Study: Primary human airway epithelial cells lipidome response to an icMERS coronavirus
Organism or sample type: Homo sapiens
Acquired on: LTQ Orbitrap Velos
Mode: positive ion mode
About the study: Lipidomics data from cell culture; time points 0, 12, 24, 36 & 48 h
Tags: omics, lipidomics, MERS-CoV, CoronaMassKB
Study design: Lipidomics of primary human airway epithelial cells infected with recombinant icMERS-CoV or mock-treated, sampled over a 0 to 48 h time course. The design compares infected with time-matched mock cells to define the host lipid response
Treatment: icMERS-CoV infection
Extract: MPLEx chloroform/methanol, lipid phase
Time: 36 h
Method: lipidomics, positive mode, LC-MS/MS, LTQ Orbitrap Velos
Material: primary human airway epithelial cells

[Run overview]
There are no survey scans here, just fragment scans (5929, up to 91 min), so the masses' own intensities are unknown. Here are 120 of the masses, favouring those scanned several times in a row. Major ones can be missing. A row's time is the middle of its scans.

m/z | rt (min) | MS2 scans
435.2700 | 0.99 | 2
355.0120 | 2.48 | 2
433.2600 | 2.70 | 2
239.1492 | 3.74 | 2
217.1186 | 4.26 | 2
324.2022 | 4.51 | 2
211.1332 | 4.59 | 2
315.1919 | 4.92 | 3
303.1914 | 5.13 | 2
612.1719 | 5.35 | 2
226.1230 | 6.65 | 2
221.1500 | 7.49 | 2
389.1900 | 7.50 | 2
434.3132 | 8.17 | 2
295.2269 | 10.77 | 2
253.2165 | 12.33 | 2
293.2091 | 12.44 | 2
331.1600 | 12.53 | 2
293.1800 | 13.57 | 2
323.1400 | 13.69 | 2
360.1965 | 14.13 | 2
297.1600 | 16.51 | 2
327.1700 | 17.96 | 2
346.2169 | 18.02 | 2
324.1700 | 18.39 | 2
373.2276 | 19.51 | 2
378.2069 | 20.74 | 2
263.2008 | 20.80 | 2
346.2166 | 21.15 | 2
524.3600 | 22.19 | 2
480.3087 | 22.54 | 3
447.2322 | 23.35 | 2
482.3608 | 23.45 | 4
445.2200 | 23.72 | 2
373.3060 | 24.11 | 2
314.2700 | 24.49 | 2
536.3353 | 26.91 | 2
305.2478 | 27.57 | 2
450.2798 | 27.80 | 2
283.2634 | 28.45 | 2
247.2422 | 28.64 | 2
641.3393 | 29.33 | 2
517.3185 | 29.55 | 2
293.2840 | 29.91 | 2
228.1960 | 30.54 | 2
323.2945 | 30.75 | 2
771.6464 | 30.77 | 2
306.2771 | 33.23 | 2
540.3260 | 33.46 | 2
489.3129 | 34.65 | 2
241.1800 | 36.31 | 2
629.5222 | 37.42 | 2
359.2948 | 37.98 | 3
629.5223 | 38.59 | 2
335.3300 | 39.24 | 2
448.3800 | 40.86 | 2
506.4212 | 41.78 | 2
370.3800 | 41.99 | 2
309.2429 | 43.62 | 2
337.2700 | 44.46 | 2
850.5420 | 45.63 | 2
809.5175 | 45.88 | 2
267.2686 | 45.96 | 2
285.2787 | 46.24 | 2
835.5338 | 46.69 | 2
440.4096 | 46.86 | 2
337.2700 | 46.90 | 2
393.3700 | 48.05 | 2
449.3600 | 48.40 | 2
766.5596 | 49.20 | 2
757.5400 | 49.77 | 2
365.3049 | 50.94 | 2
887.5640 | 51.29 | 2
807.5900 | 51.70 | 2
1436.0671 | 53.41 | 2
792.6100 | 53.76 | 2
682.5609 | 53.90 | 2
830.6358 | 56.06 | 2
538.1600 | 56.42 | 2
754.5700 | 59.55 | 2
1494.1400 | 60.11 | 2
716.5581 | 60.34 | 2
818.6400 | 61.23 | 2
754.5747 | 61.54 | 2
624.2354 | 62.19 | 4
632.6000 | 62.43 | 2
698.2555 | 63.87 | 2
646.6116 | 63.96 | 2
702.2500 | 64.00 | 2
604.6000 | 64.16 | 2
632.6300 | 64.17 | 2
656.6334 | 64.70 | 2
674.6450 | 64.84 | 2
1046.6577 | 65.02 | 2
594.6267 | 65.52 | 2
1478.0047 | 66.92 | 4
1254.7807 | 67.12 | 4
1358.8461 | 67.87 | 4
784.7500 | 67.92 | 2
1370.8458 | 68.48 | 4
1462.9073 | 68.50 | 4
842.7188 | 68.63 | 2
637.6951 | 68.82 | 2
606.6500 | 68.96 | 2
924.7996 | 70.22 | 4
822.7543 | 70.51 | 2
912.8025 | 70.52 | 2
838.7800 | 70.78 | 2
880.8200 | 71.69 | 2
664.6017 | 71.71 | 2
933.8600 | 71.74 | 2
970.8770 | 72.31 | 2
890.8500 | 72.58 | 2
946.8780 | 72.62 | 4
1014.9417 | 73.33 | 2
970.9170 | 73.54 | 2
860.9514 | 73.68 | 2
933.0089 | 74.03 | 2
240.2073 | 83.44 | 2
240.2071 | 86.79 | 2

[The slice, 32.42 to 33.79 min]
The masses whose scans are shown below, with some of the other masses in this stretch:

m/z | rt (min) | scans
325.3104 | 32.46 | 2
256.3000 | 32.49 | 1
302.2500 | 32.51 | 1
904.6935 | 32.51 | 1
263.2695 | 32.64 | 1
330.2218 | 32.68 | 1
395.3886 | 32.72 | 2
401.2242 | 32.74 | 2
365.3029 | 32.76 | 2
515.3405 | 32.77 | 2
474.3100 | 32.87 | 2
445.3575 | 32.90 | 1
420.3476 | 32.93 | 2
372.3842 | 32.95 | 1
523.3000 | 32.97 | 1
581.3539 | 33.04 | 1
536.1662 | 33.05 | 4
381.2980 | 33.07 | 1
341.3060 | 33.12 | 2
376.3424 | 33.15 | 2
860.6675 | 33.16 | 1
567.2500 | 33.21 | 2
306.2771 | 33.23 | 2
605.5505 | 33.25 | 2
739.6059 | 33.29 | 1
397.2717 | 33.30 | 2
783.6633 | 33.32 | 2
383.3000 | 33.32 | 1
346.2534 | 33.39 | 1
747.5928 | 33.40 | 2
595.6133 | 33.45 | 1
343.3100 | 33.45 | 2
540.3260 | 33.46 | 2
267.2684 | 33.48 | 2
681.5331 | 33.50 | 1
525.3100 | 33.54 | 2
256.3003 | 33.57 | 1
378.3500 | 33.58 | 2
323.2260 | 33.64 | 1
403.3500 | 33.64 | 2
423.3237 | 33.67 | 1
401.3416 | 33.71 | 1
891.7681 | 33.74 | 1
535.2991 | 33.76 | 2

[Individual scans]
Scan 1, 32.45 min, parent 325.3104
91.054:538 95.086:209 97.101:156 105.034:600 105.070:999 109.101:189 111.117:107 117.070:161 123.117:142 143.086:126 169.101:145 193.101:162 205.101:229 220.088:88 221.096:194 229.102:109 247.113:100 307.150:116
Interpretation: Ion formula C21H41O2+; adduct and structure open.

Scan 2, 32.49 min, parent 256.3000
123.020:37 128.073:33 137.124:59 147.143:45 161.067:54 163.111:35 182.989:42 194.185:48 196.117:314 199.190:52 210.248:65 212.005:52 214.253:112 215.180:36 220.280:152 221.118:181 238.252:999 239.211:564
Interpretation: Tentative composition C17H38N+. Much of the strong signal is not assigned to this ion.

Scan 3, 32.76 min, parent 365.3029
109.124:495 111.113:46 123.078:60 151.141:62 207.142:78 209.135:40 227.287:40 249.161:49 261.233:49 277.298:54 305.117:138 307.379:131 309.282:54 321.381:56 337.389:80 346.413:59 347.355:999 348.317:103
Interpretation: Ion formula C23H41O3+; adduct and structure open. A better scan would help confirm this.

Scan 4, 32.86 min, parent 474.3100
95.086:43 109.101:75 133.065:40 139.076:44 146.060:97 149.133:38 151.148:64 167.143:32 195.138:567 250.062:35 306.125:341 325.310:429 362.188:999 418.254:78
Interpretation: Low-mass fragments fit 151.148 C11H19+, 109.101 C8H13+.

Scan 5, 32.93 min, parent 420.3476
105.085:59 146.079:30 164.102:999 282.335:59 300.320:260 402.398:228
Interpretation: Tentative composition C26H46NO3+. Much of the strong signal is not assigned to this ion.

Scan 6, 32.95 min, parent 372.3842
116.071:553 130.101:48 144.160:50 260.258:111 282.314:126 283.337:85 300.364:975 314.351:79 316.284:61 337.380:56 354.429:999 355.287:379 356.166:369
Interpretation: Tentative composition C23H50NO2+. A better scan would help confirm this.

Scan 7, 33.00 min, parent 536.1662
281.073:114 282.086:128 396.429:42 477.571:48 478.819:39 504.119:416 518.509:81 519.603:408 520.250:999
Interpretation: Reads as siloxane background ion. A better scan would help confirm this.

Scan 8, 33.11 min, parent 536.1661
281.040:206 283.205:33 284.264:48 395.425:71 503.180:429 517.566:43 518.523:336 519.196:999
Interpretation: Reads as siloxane background ion. A better scan would help confirm this.

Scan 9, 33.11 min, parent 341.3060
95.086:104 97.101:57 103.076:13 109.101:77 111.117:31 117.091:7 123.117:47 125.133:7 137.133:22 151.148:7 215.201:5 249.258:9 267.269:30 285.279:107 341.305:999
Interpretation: Likely the lipid MG 18:0 (C21H42O4, [M+H-H2O]+).

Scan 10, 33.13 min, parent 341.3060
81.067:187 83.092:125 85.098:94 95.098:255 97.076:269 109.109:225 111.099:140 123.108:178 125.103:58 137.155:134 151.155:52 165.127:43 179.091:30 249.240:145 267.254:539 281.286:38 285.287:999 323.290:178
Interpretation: Ion formula C21H41O3+; adduct and structure open. A better scan would help confirm this. Much of the strong signal is not assigned to this ion.

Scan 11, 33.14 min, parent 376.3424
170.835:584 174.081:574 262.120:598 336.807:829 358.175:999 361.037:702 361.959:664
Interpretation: Tentative composition C21H46NO4+. A better scan would help confirm this.

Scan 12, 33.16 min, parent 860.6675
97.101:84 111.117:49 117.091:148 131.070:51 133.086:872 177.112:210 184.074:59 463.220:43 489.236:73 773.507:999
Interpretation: Likely formula C44H90O14 ([M+NH4]+, ion C44H94NO14+).
Possible structures for C44H90O14 [M+NH4]+ (probability): CCCCCCCCCCCCCCCCCCOCCOCCOCCOCCOCCOCCOCCOCCOCCOCCOCCOCCOCCO: 0.44; other: 0.56

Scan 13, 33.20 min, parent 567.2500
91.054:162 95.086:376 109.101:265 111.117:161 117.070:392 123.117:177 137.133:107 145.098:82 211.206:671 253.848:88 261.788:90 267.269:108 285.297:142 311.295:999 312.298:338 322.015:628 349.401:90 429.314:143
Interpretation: Low-mass fragments fit 123.117 C9H15+, 117.070 C9H9+, 109.101 C8H13+, 95.086 C7H11+, 91.054 C7H7+.

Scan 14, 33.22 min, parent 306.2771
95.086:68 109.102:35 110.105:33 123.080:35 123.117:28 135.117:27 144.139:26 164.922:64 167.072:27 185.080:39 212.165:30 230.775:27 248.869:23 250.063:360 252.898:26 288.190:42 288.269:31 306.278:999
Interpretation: Low-mass fragments fit 144.139 C8H18NO+, 95.086 C7H11+.

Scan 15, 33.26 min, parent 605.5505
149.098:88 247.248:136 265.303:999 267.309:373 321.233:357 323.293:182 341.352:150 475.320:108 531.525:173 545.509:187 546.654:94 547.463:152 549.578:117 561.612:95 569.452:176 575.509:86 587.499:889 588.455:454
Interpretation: Tentative composition C39H73O4+.

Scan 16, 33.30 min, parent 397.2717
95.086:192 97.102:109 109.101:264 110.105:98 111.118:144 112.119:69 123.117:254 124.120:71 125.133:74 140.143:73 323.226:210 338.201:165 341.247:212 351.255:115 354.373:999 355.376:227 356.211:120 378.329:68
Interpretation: Low-mass fragments fit 123.117 C9H15+, 111.118 C8H15+, 109.101 C8H13+, 97.102 C7H13+, 95.086 C7H11+.

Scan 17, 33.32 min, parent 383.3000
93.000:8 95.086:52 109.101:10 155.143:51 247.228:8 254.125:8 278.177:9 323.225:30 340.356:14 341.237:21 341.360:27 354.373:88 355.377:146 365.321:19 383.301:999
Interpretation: Low-mass fragments fit 155.143 C10H19O+, 109.101 C8H13+, 95.086 C7H11+.

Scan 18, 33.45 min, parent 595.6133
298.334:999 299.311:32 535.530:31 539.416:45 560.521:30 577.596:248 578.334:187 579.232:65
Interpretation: Tentative composition C38H79N2O2+. A better scan would help confirm this.

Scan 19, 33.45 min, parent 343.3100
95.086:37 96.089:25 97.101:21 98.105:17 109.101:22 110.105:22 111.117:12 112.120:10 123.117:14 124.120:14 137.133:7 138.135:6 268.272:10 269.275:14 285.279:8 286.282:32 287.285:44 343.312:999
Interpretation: Low-mass fragments fit 123.117 C9H15+, 111.117 C8H15+, 109.101 C8H13+, 97.101 C7H13+, 95.086 C7H11+.

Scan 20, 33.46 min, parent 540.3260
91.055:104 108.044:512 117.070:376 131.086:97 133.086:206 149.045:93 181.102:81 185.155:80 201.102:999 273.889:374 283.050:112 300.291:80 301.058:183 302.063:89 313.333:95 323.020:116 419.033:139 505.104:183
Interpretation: Low-mass fragments fit 133.086 C6H13O3+, 131.086 C10H11+, 117.070 C9H9+, 91.055 C7H7+.

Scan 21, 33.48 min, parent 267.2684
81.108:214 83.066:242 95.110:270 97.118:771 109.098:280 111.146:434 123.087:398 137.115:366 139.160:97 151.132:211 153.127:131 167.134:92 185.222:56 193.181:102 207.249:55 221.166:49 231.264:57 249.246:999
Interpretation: Tentative composition C18H35O+. Much of the strong signal is not assigned to this ion.

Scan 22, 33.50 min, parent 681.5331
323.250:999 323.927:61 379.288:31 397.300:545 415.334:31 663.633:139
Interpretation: Tentative formulas, best first: C39H74N2O5P+, score 0.10.

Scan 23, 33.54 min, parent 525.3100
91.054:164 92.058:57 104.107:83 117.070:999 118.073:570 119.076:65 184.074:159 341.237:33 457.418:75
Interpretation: Low-mass fragments fit 117.070 C9H9+, 104.107 C5H14NO+, 91.054 C7H7+.

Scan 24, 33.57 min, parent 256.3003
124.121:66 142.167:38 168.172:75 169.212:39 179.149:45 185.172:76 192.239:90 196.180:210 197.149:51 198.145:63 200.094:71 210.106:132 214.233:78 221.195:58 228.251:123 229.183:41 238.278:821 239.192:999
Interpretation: Tentative composition C17H38N+. Much of the strong signal is not assigned to this ion.

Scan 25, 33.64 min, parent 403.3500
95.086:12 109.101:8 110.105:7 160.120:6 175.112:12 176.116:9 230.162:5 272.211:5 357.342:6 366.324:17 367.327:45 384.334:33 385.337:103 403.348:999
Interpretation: Low-mass fragments fit 109.101 C8H13+, 95.086 C7H11+.

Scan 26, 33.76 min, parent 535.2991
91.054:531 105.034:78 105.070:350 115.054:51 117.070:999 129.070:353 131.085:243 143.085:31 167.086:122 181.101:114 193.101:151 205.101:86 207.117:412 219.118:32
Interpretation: Tentative formulas, best first: C40H39O+, score 0.14. Low-mass fragments fit 131.085 C10H11+, 129.070 C10H9+, 117.070 C9H9+, 105.070 C8H9+, 91.054 C7H7+.

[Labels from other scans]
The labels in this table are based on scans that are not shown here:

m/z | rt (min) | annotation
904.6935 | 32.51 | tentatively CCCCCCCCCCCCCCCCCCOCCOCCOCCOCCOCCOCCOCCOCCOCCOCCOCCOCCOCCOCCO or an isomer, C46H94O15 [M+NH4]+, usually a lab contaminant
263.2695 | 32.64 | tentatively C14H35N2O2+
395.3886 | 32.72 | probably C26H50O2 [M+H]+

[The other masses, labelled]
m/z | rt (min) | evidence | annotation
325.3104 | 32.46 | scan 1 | C21H41O2+
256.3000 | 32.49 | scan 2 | tentatively C17H38N+ (the spectrum may be mixed)
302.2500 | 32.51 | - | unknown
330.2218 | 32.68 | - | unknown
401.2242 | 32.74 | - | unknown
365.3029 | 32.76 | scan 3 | probably C23H41O3+
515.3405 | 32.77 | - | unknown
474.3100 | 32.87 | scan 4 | unknown
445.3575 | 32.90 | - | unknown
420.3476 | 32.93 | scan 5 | tentatively C26H46NO3+ (the spectrum may be mixed)
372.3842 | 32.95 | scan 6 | tentatively C23H50NO2+
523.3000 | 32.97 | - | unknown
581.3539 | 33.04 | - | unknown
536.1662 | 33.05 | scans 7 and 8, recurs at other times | probably a siloxane background ion (perhaps background, or a peak's tail)
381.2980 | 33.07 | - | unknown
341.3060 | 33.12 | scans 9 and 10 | likely MG 18:0, C21H42O4 [M+H-H2O]+
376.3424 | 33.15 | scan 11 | tentatively C21H46NO4+
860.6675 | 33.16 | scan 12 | probably C44H90O14 [M+NH4]+
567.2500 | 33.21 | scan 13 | unknown
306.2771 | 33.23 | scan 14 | unknown
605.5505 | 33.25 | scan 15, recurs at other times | tentatively C39H73O4+ (perhaps background, or a peak's tail)
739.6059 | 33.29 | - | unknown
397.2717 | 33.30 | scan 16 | unknown
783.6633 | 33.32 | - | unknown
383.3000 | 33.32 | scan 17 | unknown
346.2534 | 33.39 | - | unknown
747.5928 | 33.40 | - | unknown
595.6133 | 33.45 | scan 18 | tentatively C38H79N2O2+
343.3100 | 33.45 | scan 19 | unknown
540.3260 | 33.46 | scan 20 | unknown
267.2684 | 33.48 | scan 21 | tentatively C18H35O+ (the spectrum may be mixed)
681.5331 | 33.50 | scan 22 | unknown
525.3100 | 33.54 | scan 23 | unknown
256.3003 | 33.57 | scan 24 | tentatively C17H38N+ (the spectrum may be mixed)
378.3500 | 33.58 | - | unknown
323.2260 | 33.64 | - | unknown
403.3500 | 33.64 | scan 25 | unknown
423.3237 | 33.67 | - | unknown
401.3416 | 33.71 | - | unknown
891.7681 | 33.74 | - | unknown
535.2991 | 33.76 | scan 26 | unknown